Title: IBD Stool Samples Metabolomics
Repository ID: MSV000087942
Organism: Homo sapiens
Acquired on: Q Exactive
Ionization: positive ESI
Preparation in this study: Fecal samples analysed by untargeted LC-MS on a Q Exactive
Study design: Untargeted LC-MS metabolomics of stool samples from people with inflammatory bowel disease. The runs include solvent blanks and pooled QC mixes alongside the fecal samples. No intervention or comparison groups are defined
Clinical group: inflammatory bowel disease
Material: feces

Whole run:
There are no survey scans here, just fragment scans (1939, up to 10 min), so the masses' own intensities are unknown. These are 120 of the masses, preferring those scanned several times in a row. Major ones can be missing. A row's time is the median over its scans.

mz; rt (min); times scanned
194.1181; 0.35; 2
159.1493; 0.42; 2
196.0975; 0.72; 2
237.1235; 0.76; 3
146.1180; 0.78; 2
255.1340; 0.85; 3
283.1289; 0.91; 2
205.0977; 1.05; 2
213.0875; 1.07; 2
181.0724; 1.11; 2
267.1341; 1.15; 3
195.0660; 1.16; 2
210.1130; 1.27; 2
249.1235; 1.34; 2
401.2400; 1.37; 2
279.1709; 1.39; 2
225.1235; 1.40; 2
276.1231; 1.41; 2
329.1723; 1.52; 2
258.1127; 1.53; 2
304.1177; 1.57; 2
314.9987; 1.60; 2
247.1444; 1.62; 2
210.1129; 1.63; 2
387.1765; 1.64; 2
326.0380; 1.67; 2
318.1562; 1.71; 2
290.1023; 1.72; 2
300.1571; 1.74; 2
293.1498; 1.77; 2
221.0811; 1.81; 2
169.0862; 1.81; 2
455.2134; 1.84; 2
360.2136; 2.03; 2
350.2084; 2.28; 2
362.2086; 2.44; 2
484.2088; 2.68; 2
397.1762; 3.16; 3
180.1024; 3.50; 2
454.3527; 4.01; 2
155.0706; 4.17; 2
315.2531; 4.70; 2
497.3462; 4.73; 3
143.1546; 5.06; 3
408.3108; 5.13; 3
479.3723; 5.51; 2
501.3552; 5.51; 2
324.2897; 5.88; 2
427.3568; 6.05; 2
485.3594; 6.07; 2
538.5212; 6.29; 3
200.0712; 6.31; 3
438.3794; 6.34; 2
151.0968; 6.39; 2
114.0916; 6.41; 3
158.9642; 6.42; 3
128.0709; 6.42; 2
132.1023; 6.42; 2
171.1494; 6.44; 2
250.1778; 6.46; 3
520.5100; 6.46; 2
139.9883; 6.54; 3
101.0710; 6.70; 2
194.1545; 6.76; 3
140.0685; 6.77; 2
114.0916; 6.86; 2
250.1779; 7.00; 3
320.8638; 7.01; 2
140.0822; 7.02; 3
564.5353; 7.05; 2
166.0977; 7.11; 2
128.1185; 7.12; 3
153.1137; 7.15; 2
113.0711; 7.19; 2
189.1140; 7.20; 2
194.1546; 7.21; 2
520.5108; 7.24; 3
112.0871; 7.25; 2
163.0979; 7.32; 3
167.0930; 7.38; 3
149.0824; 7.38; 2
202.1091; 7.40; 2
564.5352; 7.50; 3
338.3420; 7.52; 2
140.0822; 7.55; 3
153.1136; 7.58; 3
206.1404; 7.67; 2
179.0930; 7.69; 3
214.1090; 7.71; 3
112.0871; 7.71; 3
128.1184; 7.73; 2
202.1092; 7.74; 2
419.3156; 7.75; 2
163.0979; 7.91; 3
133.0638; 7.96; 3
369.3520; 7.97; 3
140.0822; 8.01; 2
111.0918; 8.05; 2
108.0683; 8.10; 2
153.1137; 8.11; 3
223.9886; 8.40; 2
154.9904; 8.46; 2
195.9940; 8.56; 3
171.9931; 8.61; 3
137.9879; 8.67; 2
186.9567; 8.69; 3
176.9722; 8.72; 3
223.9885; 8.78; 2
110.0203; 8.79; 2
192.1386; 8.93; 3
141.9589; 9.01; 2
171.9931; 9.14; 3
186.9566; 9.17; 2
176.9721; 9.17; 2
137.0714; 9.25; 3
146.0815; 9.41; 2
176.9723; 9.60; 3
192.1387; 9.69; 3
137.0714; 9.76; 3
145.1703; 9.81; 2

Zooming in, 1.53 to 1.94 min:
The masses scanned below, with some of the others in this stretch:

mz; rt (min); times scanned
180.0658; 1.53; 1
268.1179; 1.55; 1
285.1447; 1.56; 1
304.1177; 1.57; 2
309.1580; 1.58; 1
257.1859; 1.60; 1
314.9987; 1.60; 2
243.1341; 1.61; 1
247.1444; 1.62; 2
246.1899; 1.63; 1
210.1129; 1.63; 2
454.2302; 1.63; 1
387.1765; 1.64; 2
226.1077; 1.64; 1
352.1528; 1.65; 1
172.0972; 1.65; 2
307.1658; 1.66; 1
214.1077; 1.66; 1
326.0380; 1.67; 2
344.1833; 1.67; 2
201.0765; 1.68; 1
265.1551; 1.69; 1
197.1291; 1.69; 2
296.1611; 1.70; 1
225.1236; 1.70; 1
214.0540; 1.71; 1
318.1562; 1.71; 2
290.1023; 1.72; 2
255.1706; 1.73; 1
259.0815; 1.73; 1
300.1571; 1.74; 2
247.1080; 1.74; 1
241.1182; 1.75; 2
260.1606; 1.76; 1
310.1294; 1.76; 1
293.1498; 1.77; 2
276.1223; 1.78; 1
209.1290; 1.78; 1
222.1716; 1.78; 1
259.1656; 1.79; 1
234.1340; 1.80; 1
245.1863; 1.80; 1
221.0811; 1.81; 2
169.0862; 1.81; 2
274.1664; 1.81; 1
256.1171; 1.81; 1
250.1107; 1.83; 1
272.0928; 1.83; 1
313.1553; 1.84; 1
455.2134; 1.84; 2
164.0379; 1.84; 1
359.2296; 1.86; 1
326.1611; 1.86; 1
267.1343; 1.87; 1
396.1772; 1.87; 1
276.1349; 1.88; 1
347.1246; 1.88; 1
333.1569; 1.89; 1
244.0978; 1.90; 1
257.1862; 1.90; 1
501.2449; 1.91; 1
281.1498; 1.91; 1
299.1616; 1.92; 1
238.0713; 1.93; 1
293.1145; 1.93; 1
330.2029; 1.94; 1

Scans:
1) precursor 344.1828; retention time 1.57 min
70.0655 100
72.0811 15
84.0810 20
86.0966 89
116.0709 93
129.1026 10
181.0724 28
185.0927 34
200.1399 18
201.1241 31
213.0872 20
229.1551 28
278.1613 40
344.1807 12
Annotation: Likely formula C15H25N3O6 ([M+H]+, ion C15H26N3O6+). Likely class: Carboxylic acids and derivatives.
Ranked candidates for C15H25N3O6 [M+H]+:
  Asp-Leu-Pro, CC(C)CC(NC(=O)C(N)CC(=O)O)C(=O)N1CCCC1C(=O)O, p=0.08
  Asp-Ile-Pro, CCC(C)C(NC(=O)C(N)CC(=O)O)C(=O)N1CCCC1C(=O)O, p=0.04
  something else, p=0.88
Annotated peaks:
  70.0655: C4H8N+
  72.0811: C4H10N+
  84.0810: C5H10N+
  86.0966: C5H12N+
  116.0709: C5H10NO2+
  129.1026: C6H13N2O+
  185.0927: C8H13N2O3+
  200.1399: C9H18N3O2+
  201.1241: C9H17N2O3+
  213.0872: C9H13N2O4+
  229.1551: C11H21N2O3+
  278.1613: C12H24NO6+ loss of C3H2N2
  344.1807: precursor

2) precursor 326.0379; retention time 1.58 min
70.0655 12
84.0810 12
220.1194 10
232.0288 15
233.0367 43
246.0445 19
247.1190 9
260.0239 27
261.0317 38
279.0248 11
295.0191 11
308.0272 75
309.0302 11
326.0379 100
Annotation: [M+H]+ of C11H11N5O3S2, probably Urothion, CSc1c(C(O)CO)sc2nc3nc(N)[nH]c(=O)c3nc12. Likely class: Pteridines and derivatives.
Ranked candidates for C11H11N5O3S2 [M+H]+:
  Urothion, CSc1c(C(O)CO)sc2nc3nc(N)[nH]c(=O)c3nc12, p=0.76
  something else, p=0.24
Annotated peaks:
  70.0655: C4H8N+
  232.0288: C9H6N5OS+ loss of C2H6O2S
  233.0367: C9H7N5OS+•
  246.0445: C10H8N5OS+ loss of CH4O2S
  260.0239: C10H6N5O2S+
  261.0317: C10H7N5O2S+•
  279.0248: C10H9N5OS2+•
  295.0191: C10H9N5O2S2+•
  308.0272: C11H10N5O2S2+ loss of H2O
  326.0379: precursor

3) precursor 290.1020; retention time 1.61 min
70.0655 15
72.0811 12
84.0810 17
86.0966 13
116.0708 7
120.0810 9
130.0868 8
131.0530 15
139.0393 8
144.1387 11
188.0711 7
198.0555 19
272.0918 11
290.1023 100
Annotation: Tentative composition C15H16NO5+.
Annotated peaks:
  70.0655: C4H8N+
  72.0811: C4H10N+
  84.0810: C5H10N+
  116.0708: C5H10NO2+
  120.0810: C8H10N+
  139.0393: C7H7O3+
  188.0711: C11H10NO2+
  198.0555: C12H8NO2+ loss of C3H8O3
  272.0918: C15H14NO4+ loss of H2O
  290.1023: precursor

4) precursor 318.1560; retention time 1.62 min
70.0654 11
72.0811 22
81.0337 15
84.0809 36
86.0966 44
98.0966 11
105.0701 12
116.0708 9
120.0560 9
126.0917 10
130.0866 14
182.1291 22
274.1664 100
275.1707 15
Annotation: Tentative composition C15H20N5O3+.
Ranked candidates for C15H19N5O3 [M+H]+:
  CC1CCN(C(=O)C(=O)O)CC1N(C)c1ncnc2[nH]ccc12, p=0.08
  CC1CCN(C(=O)CC(=O)O)CC1Nc1ncnc2[nH]ccc12 (in silico), p=0.04
  something else, p=0.88
Annotated peaks:
  70.0654: C4H8N+
  72.0811: C4H10N+
  81.0337: C5H5O+
  84.0809: C5H10N+
  86.0966: C5H12N+
  98.0966: C6H12N+
  105.0701: C8H9+
  116.0708: C5H10NO2+
  120.0560: C6H6N3+
  126.0917: C7H12NO+
  130.0866: C6H12NO2+
  182.1291: C9H16N3O+
  274.1664: C14H20N5O+ loss of CO2

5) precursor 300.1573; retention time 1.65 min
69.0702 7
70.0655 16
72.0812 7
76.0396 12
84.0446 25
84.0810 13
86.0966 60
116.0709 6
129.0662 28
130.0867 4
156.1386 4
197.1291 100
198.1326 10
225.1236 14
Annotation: Likely formula C13H21N3O5 ([M+H]+, ion C13H22N3O5+).
Annotated peaks:
  69.0702: C5H9+
  70.0655: C4H8N+
  72.0812: C4H10N+
  76.0396: C2H6NO2+
  84.0446: C4H6NO+
  84.0810: C5H10N+
  86.0966: C5H12N+
  116.0709: C5H10NO2+
  129.0662: C5H9N2O2+
  130.0867: C6H12NO2+
  156.1386: C9H18NO+
  197.1291: C10H17N2O2+
  225.1236: C11H17N2O3+ loss of C2H5NO2

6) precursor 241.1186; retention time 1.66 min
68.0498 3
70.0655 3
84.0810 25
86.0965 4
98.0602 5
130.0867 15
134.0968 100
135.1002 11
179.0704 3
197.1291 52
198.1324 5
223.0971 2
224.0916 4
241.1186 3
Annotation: Likely formula C11H16N2O4 ([M+H]+, ion C11H17N2O4+). Likely class: Carboxylic acids and derivatives.
Ranked candidates for C11H16N2O4 [M+H]+:
  NC(CCCCn1cccc1C(=O)O)C(=O)O (in silico), p=0.12
  something else, p=0.88
Annotated peaks:
  84.0810: C5H10N+
  98.0602: C5H8NO+
  130.0867: C6H12NO2+
  134.0968: C9H12N+
  197.1291: C10H17N2O2+ loss of CO2
  241.1186: precursor

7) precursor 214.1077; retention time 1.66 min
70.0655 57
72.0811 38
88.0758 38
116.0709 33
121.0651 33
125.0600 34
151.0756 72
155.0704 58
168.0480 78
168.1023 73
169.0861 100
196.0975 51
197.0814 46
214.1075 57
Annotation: Likely formula C10H15NO4 ([M+H]+, ion C10H16NO4+).
Annotated peaks:
  70.0655: C4H8N+
  72.0811: C4H10N+
  88.0758: C4H10NO+
  116.0709: C5H10NO2+ loss of C5H6O2
  121.0651: C8H9O+ loss of C2H7NO3
  125.0600: C7H9O2+ loss of C3H7NO2
  151.0756: C9H11O2+ loss of CH5NO2
  155.0704: C8H11O3+ loss of C2H5NO
  168.1023: C9H14NO2+ loss of CH2O2
  169.0861: C9H13O3+ loss of CH3NO
  196.0975: C10H14NO3+ loss of H2O
  197.0814: C10H13O4+ loss of NH3
  214.1075: precursor

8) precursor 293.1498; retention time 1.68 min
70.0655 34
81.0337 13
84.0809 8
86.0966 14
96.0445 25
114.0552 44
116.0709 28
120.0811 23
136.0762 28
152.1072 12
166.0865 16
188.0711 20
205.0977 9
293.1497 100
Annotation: Likely formula C15H20N2O4 ([M+H]+, ion C15H21N2O4+). Likely class: Carboxylic acids and derivatives. A better scan would help confirm this.
Annotated peaks:
  70.0655: C4H8N+
  81.0337: C5H5O+
  84.0809: C5H10N+
  86.0966: C5H12N+
  96.0445: C5H6NO+
  114.0552: C5H8NO2+
  116.0709: C5H10NO2+
  120.0811: C8H10N+
  136.0762: C8H10NO+
  152.1072: C9H14NO+
  166.0865: C9H12NO2+
  188.0711: C11H10NO2+
  205.0977: C11H13N2O2+ loss of C4H8O2
  293.1497: precursor

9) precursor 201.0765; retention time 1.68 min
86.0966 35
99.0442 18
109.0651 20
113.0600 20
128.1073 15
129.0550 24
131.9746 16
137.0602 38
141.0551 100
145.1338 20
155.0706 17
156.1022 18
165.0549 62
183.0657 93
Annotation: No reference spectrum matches. No formula scored well. Precursor loses H2O to 183.0657, 2 H2O to 165.0549, C2H4O2 to 141.0551, CH2O2 + H2O to 137.0602. Low-mass fragments fit 155.0706 C8H11O3+, 141.0551 C7H9O3+, 129.0550 C6H9O3+, 113.0600 C6H9O2+, 109.0651 C7H9O+, 99.0442 C5H7O2+.

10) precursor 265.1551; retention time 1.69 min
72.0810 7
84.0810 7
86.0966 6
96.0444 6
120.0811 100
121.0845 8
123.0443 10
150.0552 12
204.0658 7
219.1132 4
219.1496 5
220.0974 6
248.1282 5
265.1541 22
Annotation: [M+H]+ of C14H20N2O3. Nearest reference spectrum Phenylalanylvaline, C(=O)(NC(C(=O)O)C(C)C)C(N)Cc1ccccc1; the fit is partial, so an isomer is as likely.
Annotated peaks:
  72.0810: C4H10N+
  84.0810: C5H10N+
  86.0966: C5H12N+
  120.0811: C8H10N+
  219.1496: C13H19N2O+ loss of CH2O2
  265.1541: precursor

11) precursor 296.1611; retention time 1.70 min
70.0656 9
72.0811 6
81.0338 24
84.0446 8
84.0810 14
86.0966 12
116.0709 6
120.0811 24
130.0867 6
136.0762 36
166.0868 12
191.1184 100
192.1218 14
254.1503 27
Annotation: Tentative composition C14H22N3O4+.
Ranked candidates for C14H18N2O4 [M+NH4]+:
  2-(2-acetamidopropanoylamino)-3-phenylpropanoic acid, CC(=O)NC(C)C(=O)NC(Cc1ccccc1)C(=O)O, p=0.15
  something else, p=0.85
Annotated peaks:
  70.0656: C4H8N+
  72.0811: C4H10N+
  81.0338: C5H5O+
  84.0446: C4H6NO+
  84.0810: C5H10N+
  86.0966: C5H12N+
  116.0709: C5H10NO2+
  120.0811: C8H10N+
  130.0867: C6H12NO2+
  136.0762: C8H10NO+
  166.0868: C9H12NO2+
  191.1184: C11H15N2O+
  254.1503: C12H20N3O3+ loss of C2H2O

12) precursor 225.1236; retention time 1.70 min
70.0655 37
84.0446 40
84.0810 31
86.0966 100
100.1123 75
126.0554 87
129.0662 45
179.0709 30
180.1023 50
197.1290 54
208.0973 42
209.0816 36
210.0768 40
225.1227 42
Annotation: Tentative composition C11H17N2O3+.
Annotated peaks:
  70.0655: C4H8N+
  84.0446: C4H6NO+
  84.0810: C5H10N+
  86.0966: C5H12N+
  100.1123: C6H14N+
  126.0554: C6H8NO2+ loss of C5H9NO
  129.0662: C5H9N2O2+ loss of C6H8O
  179.0709: C10H11O3+ loss of CH6N2
  180.1023: C10H14NO2+ loss of CH3NO
  197.1290: C10H17N2O2+ loss of CO
  208.0973: C11H14NO3+ loss of NH3
  225.1227: precursor

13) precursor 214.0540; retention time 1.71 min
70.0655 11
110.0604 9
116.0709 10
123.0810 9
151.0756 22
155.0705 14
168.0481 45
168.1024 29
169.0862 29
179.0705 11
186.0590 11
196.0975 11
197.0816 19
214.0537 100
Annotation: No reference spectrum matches. No formula scored well. Precursor loses CO to 186.0590, CH2O2 to 168.0481. Low-mass fragments fit 155.0705 C8H11O3+, 123.0810 C8H11O+, 116.0709 C5H10NO2+, 110.0604 C6H8NO+, 70.0655 C4H8N+. Possible markers: 70.0655 (proline immonium).

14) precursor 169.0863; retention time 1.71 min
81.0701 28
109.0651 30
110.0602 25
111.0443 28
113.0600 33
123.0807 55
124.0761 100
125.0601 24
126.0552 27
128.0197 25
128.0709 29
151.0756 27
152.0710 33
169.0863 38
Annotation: Composition C9H13O3+; not identified further. A better scan would help confirm this.

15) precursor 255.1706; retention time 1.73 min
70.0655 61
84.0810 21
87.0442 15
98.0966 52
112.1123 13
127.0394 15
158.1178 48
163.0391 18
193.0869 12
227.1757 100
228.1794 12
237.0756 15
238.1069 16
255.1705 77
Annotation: Tentative composition C13H23N2O3+. A better scan would help confirm this.
Annotated peaks:
  70.0655: C4H8N+
  84.0810: C5H10N+
  87.0442: C4H7O2+
  98.0966: C6H12N+
  112.1123: C7H14N+
  127.0394: C6H7O3+
  158.1178: C8H16NO2+ loss of C5H7NO
  227.1757: C12H23N2O2+ loss of CO
  255.1705: precursor

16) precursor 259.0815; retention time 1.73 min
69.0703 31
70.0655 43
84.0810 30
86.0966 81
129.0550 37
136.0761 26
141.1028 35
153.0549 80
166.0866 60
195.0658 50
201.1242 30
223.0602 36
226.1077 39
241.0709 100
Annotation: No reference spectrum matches. No formula scored well. Precursor loses H2O to 241.0709, 2 H2O to 223.0602, CH2O2 + H2O to 195.0658. Low-mass fragments fit 153.0549 C8H9O3+, 136.0761 C8H10NO+, 129.0550 C6H9O3+, 84.0810 C5H10N+, 70.0655 C4H8N+, 69.0703 C5H9+. Possible markers: 136.0761 (tyrosine immonium), 84.0810 (lysine or pipecolate immonium), 70.0655 (proline immonium).

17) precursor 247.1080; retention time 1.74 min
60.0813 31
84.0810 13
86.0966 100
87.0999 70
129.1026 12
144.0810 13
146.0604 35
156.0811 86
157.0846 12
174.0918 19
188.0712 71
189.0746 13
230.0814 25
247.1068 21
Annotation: Likely formula C13H14N2O3 ([M+H]+, ion C13H15N2O3+).
Ranked candidates for C13H14N2O3 [M+H]+:
  O=C(O)C1Cc2c([nH]c3ccccc23)C(CO)N1, p=0.21
  something else, p=0.79
Annotated peaks:
  60.0813: C3H10N+
  84.0810: C5H10N+
  144.0810: C10H10N+
  146.0604: C9H8NO+
  156.0811: C11H10N+ loss of C2H5NO3
  174.0918: C11H12NO+ loss of C2H3NO2
  188.0712: C11H10NO2+ loss of C2H5NO
  230.0814: C13H12NO3+ loss of NH3
  247.1068: precursor

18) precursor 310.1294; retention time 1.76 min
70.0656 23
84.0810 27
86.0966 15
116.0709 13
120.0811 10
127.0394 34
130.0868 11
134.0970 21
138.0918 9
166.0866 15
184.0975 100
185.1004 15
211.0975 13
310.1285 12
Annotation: Tentative composition C15H20NO6+.
Ranked candidates for C15H19NO6 [M+H]+:
  CC(CC(=O)N1CCCC1C(=O)O)Oc1cccc(O)c1O (in silico), p=0.10
  something else, p=0.90
Annotated peaks:
  70.0656: C4H8N+
  84.0810: C5H10N+
  86.0966: C5H12N+
  116.0709: C5H10NO2+
  120.0811: C8H10N+
  127.0394: C6H7O3+
  130.0868: C6H12NO2+
  134.0970: C9H12N+
  138.0918: C8H12NO+
  166.0866: C9H12NO2+
  184.0975: C9H14NO3+
  211.0975: C11H15O4+ loss of C4H5NO2
  310.1285: precursor

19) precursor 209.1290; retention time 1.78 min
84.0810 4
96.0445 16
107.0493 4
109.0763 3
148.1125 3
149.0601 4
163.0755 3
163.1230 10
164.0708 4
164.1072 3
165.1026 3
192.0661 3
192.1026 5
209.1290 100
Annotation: Tentative composition C11H17N2O2+.
Annotated peaks:
  84.0810: C5H10N+
  96.0445: C5H6NO+
  107.0493: C7H7O+
  109.0763: C6H9N2+
  148.1125: C10H14N+ loss of CH3NO2
  149.0601: C9H9O2+ loss of C2H8N2
  163.0755: C10H11O2+ loss of CH6N2
  163.1230: C10H15N2+ loss of CH2O2
  164.0708: C9H10NO2+ loss of C2H7N
  164.1072: C10H14NO+ loss of CH3NO
  165.1026: C9H13N2O+ loss of C2H4O
  192.1026: C11H14NO2+ loss of NH3
  209.1290: precursor

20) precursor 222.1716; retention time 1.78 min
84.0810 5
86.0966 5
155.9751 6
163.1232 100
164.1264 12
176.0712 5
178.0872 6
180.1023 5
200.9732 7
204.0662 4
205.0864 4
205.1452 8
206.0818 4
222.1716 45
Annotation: Likely formula C11H19N5 ([M+H]+, ion C11H20N5+).
Annotated peaks:
  84.0810: C5H10N+
  86.0966: C5H12N+
  163.1232: C10H15N2+ loss of CH5N3
  205.1452: C11H17N4+ loss of NH3
  222.1716: precursor

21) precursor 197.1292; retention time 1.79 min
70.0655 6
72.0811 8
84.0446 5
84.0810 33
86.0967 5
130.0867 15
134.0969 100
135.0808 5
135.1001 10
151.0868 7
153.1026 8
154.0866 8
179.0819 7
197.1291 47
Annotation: Composition C10H17N2O2+; not identified further. Likely class: Carboxylic acids and derivatives. May be an in-source fragment.
Annotated peaks:
  70.0655: C4H8N+
  72.0811: C4H10N+
  84.0446: C4H6NO+
  84.0810: C5H10N+
  86.0967: C5H12N+
  130.0867: C6H12NO2+ loss of C4H5N
  134.0969: C9H12N+ loss of CH5NO2
  135.0808: C9H11O+ loss of CH6N2O
  151.0868: C8H11N2O+ loss of C2H6O
  153.1026: C8H13N2O+ loss of C2H4O
  154.0866: C8H12NO2+ loss of C2H5N
  197.1291: precursor

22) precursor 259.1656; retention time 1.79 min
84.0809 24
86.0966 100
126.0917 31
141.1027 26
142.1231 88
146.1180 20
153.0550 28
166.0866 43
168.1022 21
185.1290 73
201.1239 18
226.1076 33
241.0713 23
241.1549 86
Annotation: Likely formula C12H22N2O4 ([M+H]+, ion C12H23N2O4+). Likely class: Carboxylic acids and derivatives.
Ranked candidates for C12H22N2O4 [M+H]+:
  CCC(=O)NCCCCCNC(=O)CCC(=O)O (in silico), p=0.18
  something else, p=0.82
Annotated peaks:
  84.0809: C5H10N+
  86.0966: C5H12N+
  126.0917: C7H12NO+
  141.1027: C7H13N2O+
  142.1231: C8H16NO+
  146.1180: C7H16NO2+
  166.0866: C9H12NO2+
  168.1022: C9H14NO2+ loss of C3H9NO2
  185.1290: C9H17N2O2+ loss of C3H6O2
  201.1239: C9H17N2O3+ loss of C3H6O
  241.1549: C12H21N2O3+ loss of H2O

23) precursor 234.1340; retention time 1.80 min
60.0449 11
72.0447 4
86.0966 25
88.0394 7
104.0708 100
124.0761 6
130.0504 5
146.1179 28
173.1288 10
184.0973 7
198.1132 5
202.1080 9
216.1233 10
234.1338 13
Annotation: [M+H]+ of C10H19NO5; best candidate, uncertain: Methyl pantothenate, COC(=O)CCNC(=O)C(O)C(C)(C)CO. Likely class: Carboxylic acids and derivatives.
Ranked candidates for C10H19NO5 [M+H]+:
  Methyl pantothenate, COC(=O)CCNC(=O)C(O)C(C)(C)CO, p=0.61
  something else, p=0.39
Annotated peaks:
  60.0449: C2H6NO+
  72.0447: C3H6NO+
  86.0966: C5H12N+
  88.0394: C3H6NO2+
  104.0708: C4H10NO2+
  124.0761: C7H10NO+
  130.0504: C5H8NO3+
  146.1179: C7H16NO2+ loss of C3H4O3
  184.0973: C9H14NO3+
  198.1132: C10H16NO3+ loss of 2 H2O
  202.1080: C9H16NO4+ loss of CH4O
  216.1233: C10H18NO4+ loss of H2O
  234.1338: precursor

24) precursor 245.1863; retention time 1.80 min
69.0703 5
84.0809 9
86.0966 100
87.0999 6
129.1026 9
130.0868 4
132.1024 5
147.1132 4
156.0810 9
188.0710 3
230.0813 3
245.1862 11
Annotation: Tentative: Leucylleucine (C12H24N2O3, [M+H]+), CC(C)CC(N)C(=O)NC(CC(C)C)C(=O)O, or a close isomer. Ambiguous: H-Leu-Ile-OH (CCC(C)C(NC(=O)C(N)CC(C)C)C(=O)O) fits too.
Annotated peaks:
  84.0809: C5H10N+
  86.0966: C5H12N+
  129.1026: C6H13N2O+
  132.1024: C6H14NO2+
  245.1862: precursor

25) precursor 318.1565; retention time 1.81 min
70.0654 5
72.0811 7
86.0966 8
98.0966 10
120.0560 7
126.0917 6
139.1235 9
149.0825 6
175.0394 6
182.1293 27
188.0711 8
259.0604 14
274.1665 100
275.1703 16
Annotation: Tentative composition C15H20N5O3+.
Annotated peaks:
  70.0654: C4H8N+
  72.0811: C4H10N+
  86.0966: C5H12N+
  98.0966: C6H12N+
  120.0560: C6H6N3+
  126.0917: C7H12NO+
  139.1235: C8H15N2+
  149.0825: C7H9N4+
  175.0394: C10H7O3+
  182.1293: C9H16N3O+
  188.0711: C11H10NO2+
  274.1665: C14H20N5O+ loss of CO2

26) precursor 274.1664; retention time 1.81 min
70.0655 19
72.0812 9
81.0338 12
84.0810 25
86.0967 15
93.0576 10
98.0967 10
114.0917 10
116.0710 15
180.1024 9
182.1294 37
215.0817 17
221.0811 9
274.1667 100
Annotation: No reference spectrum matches. No formula scored well. Low-mass fragments fit 116.0710 C5H10NO2+, 114.0917 C6H12NO+, 98.0967 C6H12N+, 86.0967 C5H12N+, 84.0810 C5H10N+, 81.0338 C5H5O+, 72.0812 C4H10N+, 70.0655 C4H8N+. Possible markers: 86.0967 (leucine or isoleucine immonium), 84.0810 (lysine or pipecolate immonium), 70.0655 (proline immonium).

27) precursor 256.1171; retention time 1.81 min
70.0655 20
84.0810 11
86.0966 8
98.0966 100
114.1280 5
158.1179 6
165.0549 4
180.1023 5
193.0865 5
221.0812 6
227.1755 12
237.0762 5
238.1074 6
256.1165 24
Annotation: Tentative composition C10H19NNaO5+. A better scan would help confirm this.
Ranked candidates for C10H19NO5 [M+Na]+:
  Hopantenic acid, CC(C)(CO)C(O)C(=O)NCCCC(=O)O, p=0.10
  something else, p=0.90
Annotated peaks:
  70.0655: C4H8N+
  84.0810: C5H10N+
  86.0966: C5H12N+
  98.0966: C6H12N+
  114.1280: C7H16N+
  158.1179: C8H16NO2+ loss of C2H3NaO3
  165.0549: C9H9O3+
  180.1023: C10H14NO2+
  256.1165: precursor

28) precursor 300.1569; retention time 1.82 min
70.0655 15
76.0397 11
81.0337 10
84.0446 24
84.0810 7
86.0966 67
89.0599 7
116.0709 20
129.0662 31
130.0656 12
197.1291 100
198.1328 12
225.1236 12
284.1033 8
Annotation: Likely formula C13H21N3O5 ([M+H]+, ion C13H22N3O5+).
Annotated peaks:
  70.0655: C4H8N+
  76.0397: C2H6NO2+
  81.0337: C5H5O+
  84.0446: C4H6NO+
  84.0810: C5H10N+
  86.0966: C5H12N+
  89.0599: C4H9O2+
  116.0709: C5H10NO2+
  129.0662: C5H9N2O2+
  130.0656: C9H8N+
  197.1291: C10H17N2O2+
  225.1236: C11H17N2O3+ loss of C2H5NO2

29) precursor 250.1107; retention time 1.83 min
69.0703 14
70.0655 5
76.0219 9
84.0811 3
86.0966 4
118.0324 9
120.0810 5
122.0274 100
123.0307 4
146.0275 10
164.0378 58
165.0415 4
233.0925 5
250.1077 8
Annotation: Composition C10H20NO4S+; not identified further. Likely class: Carboxylic acids and derivatives.
Annotated peaks:
  69.0703: C5H9+
  70.0655: C4H8N+
  76.0219: C2H6NS+
  118.0324: C4H8NOS+
  120.0810: C8H10N+
  122.0274: C3H8NO2S+
  146.0275: C5H8NO2S+
  164.0378: C5H10NO3S+ loss of C5H10O

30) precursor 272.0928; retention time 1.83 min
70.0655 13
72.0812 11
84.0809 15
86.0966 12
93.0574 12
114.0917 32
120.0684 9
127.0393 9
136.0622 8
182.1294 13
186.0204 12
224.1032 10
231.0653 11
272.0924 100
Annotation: Tentative composition C15H14NO4+. This ion alone may not settle the call.

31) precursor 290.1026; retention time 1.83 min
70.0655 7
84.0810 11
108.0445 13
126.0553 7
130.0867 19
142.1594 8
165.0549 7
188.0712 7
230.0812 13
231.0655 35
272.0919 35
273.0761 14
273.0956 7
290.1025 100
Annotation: Composition C15H16NO5+; not identified further.
Annotated peaks:
  70.0655: C4H8N+
  84.0810: C5H10N+
  108.0445: C6H6NO+
  126.0553: C6H8NO2+
  165.0549: C9H9O3+
  188.0712: C11H10NO2+
  230.0812: C13H12NO3+ loss of C2H4O2
  231.0655: C13H11O4+ loss of C2H5NO
  272.0919: C15H14NO4+ loss of H2O
  273.0761: C15H13O5+ loss of NH3
  290.1025: precursor

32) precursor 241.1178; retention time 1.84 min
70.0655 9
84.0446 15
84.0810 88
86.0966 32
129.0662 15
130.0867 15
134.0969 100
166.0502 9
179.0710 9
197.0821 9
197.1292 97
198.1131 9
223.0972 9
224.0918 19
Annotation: Likely formula C11H16N2O4 ([M+H]+, ion C11H17N2O4+). Likely class: Carboxylic acids and derivatives.
Ranked candidates for C11H16N2O4 [M+H]+:
  NC(CCCCn1cccc1C(=O)O)C(=O)O (in silico), p=0.12
  something else, p=0.88
Annotated peaks:
  70.0655: C4H8N+
  84.0446: C4H6NO+
  84.0810: C5H10N+
  86.0966: C5H12N+
  129.0662: C5H9N2O2+
  130.0867: C6H12NO2+
  134.0969: C9H12N+
  166.0502: C8H8NO3+ loss of C3H9NO
  179.0710: C10H11O3+ loss of CH6N2O
  197.0821: C10H13O4+ loss of CH4N2
  197.1292: C10H17N2O2+ loss of CO2
  198.1131: C10H16NO3+ loss of HNCO
  224.0918: C11H14NO4+ loss of NH3

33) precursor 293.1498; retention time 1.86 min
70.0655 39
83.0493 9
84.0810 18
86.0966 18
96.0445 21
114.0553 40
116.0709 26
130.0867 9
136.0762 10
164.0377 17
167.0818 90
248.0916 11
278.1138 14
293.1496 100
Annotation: Tentative composition C15H21N2O4+.
Annotated peaks:
  70.0655: C4H8N+
  83.0493: C5H7O+
  84.0810: C5H10N+
  86.0966: C5H12N+
  96.0445: C5H6NO+
  114.0553: C5H8NO2+
  116.0709: C5H10NO2+
  130.0867: C6H12NO2+
  136.0762: C8H10NO+
  167.0818: C8H11N2O2+
  248.0916: C13H14NO4+ loss of C2H7N
  293.1496: precursor

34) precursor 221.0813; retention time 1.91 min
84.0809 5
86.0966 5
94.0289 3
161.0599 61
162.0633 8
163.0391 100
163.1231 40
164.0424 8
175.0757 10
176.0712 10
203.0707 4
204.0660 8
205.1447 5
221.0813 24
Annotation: Tentatively hispolon, CC(=O)C=C(O)C=Cc1ccc(O)c(O)c1 or a related isomer (C12H12O4, [M+H]+).
Ranked candidates for C12H12O4 [M+H]+:
  hispolon, CC(=O)C=C(O)C=Cc1ccc(O)c(O)c1, p=0.35
  something else, p=0.65
Annotated peaks:
  161.0599: C10H9O2+ loss of C2H4O2
  163.0391: C9H7O3+ loss of C3H6O
  175.0757: C11H11O2+ loss of CH2O2
  221.0813: precursor

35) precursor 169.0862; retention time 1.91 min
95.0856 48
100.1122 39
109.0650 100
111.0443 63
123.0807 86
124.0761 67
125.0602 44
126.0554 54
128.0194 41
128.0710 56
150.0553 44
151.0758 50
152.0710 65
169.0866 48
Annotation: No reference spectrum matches. No formula scored well. Precursor loses H2O to 151.0758, CH2O2 to 123.0807, C2H4O2 to 109.0650, C2H2O3 to 95.0856. Low-mass fragments fit 128.0710 C6H10NO2+, 126.0554 C6H8NO2+, 125.0602 C7H9O2+, 124.0761 C7H10NO+, 123.0807 C8H11O+, 111.0443 C6H7O2+, 109.0650 C7H9O+, 95.0856 C7H11+.

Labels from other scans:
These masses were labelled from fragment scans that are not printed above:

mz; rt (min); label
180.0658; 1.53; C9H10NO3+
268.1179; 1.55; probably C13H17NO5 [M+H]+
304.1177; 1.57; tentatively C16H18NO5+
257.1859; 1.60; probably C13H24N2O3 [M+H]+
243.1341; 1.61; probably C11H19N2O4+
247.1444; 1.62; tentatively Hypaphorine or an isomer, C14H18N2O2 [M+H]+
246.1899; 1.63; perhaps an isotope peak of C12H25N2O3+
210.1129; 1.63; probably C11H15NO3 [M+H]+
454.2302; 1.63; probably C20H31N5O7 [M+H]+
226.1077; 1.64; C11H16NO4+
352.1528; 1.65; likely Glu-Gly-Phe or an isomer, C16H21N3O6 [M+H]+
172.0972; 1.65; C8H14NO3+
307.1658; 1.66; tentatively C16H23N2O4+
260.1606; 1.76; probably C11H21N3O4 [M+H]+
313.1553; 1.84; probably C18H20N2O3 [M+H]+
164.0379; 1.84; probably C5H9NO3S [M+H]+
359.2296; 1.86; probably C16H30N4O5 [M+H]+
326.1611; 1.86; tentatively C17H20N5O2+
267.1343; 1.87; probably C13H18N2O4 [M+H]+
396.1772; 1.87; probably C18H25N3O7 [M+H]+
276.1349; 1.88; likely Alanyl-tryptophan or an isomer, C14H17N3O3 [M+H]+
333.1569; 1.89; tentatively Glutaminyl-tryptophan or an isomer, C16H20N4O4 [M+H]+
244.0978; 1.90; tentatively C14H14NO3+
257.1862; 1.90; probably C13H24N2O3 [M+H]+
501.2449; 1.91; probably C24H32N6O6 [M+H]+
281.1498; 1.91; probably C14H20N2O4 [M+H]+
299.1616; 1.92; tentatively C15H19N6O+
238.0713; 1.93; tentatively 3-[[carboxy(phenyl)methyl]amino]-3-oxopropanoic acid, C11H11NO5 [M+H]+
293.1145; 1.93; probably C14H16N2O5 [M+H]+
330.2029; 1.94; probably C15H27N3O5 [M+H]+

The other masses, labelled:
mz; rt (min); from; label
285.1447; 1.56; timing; probably [M+NH4]+ of the molecule that gives 268.1179 (C13H17NO5)
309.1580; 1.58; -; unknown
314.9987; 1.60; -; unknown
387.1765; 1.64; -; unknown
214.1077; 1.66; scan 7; probably C10H15NO4 [M+H]+
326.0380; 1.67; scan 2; likely Urothion, C11H11N5O3S2 [M+H]+
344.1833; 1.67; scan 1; probably C15H25N3O6 [M+H]+
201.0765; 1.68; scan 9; unknown
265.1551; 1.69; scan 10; tentatively Phenylalanylvaline or an isomer, C14H20N2O3 [M+H]+
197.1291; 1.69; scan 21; C10H17N2O2+
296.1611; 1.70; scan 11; tentatively C14H22N3O4+
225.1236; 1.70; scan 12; tentatively C11H17N2O3+
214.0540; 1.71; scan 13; unknown
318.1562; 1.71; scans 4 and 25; tentatively C15H20N5O3+
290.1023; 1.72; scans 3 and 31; tentatively C15H16NO5+
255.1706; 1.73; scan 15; tentatively C13H23N2O3+
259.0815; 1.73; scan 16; unknown
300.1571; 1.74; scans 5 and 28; probably C13H21N3O5 [M+H]+
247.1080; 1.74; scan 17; probably C13H14N2O3 [M+H]+
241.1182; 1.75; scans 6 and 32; probably C11H16N2O4 [M+H]+
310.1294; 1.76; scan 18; tentatively C15H20NO6+
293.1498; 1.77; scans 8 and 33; probably C15H20N2O4 [M+H]+
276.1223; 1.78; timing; probably [M+H-NH3]+ of the molecule that gives 293.1498 (C15H20N2O4)
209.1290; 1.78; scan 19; tentatively C11H17N2O2+
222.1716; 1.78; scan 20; probably C11H19N5 [M+H]+
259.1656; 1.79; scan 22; probably C12H22N2O4 [M+H]+
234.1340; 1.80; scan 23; tentatively Methyl pantothenate, C10H19NO5 [M+H]+
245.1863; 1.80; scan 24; tentatively Leucylleucine or an isomer, C12H24N2O3 [M+H]+
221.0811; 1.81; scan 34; tentatively hispolon or an isomer, C12H12O4 [M+H]+
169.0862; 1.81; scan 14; probably C9H13O3+
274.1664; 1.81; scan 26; unknown
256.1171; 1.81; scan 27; tentatively C10H19NNaO5+
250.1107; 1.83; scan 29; C10H20NO4S+
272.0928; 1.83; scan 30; tentatively C15H14NO4+
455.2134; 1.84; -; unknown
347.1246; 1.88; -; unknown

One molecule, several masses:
- At 1.55 min, 2 masses probably come from one molecule, C13H17NO5: 268.1179 [M+H]+ and 285.1447 [M+NH4]+.
- At 1.77 min, 2 masses probably come from one molecule, C15H20N2O4: 293.1498 [M+H]+ and 276.1223 [M+H-NH3]+.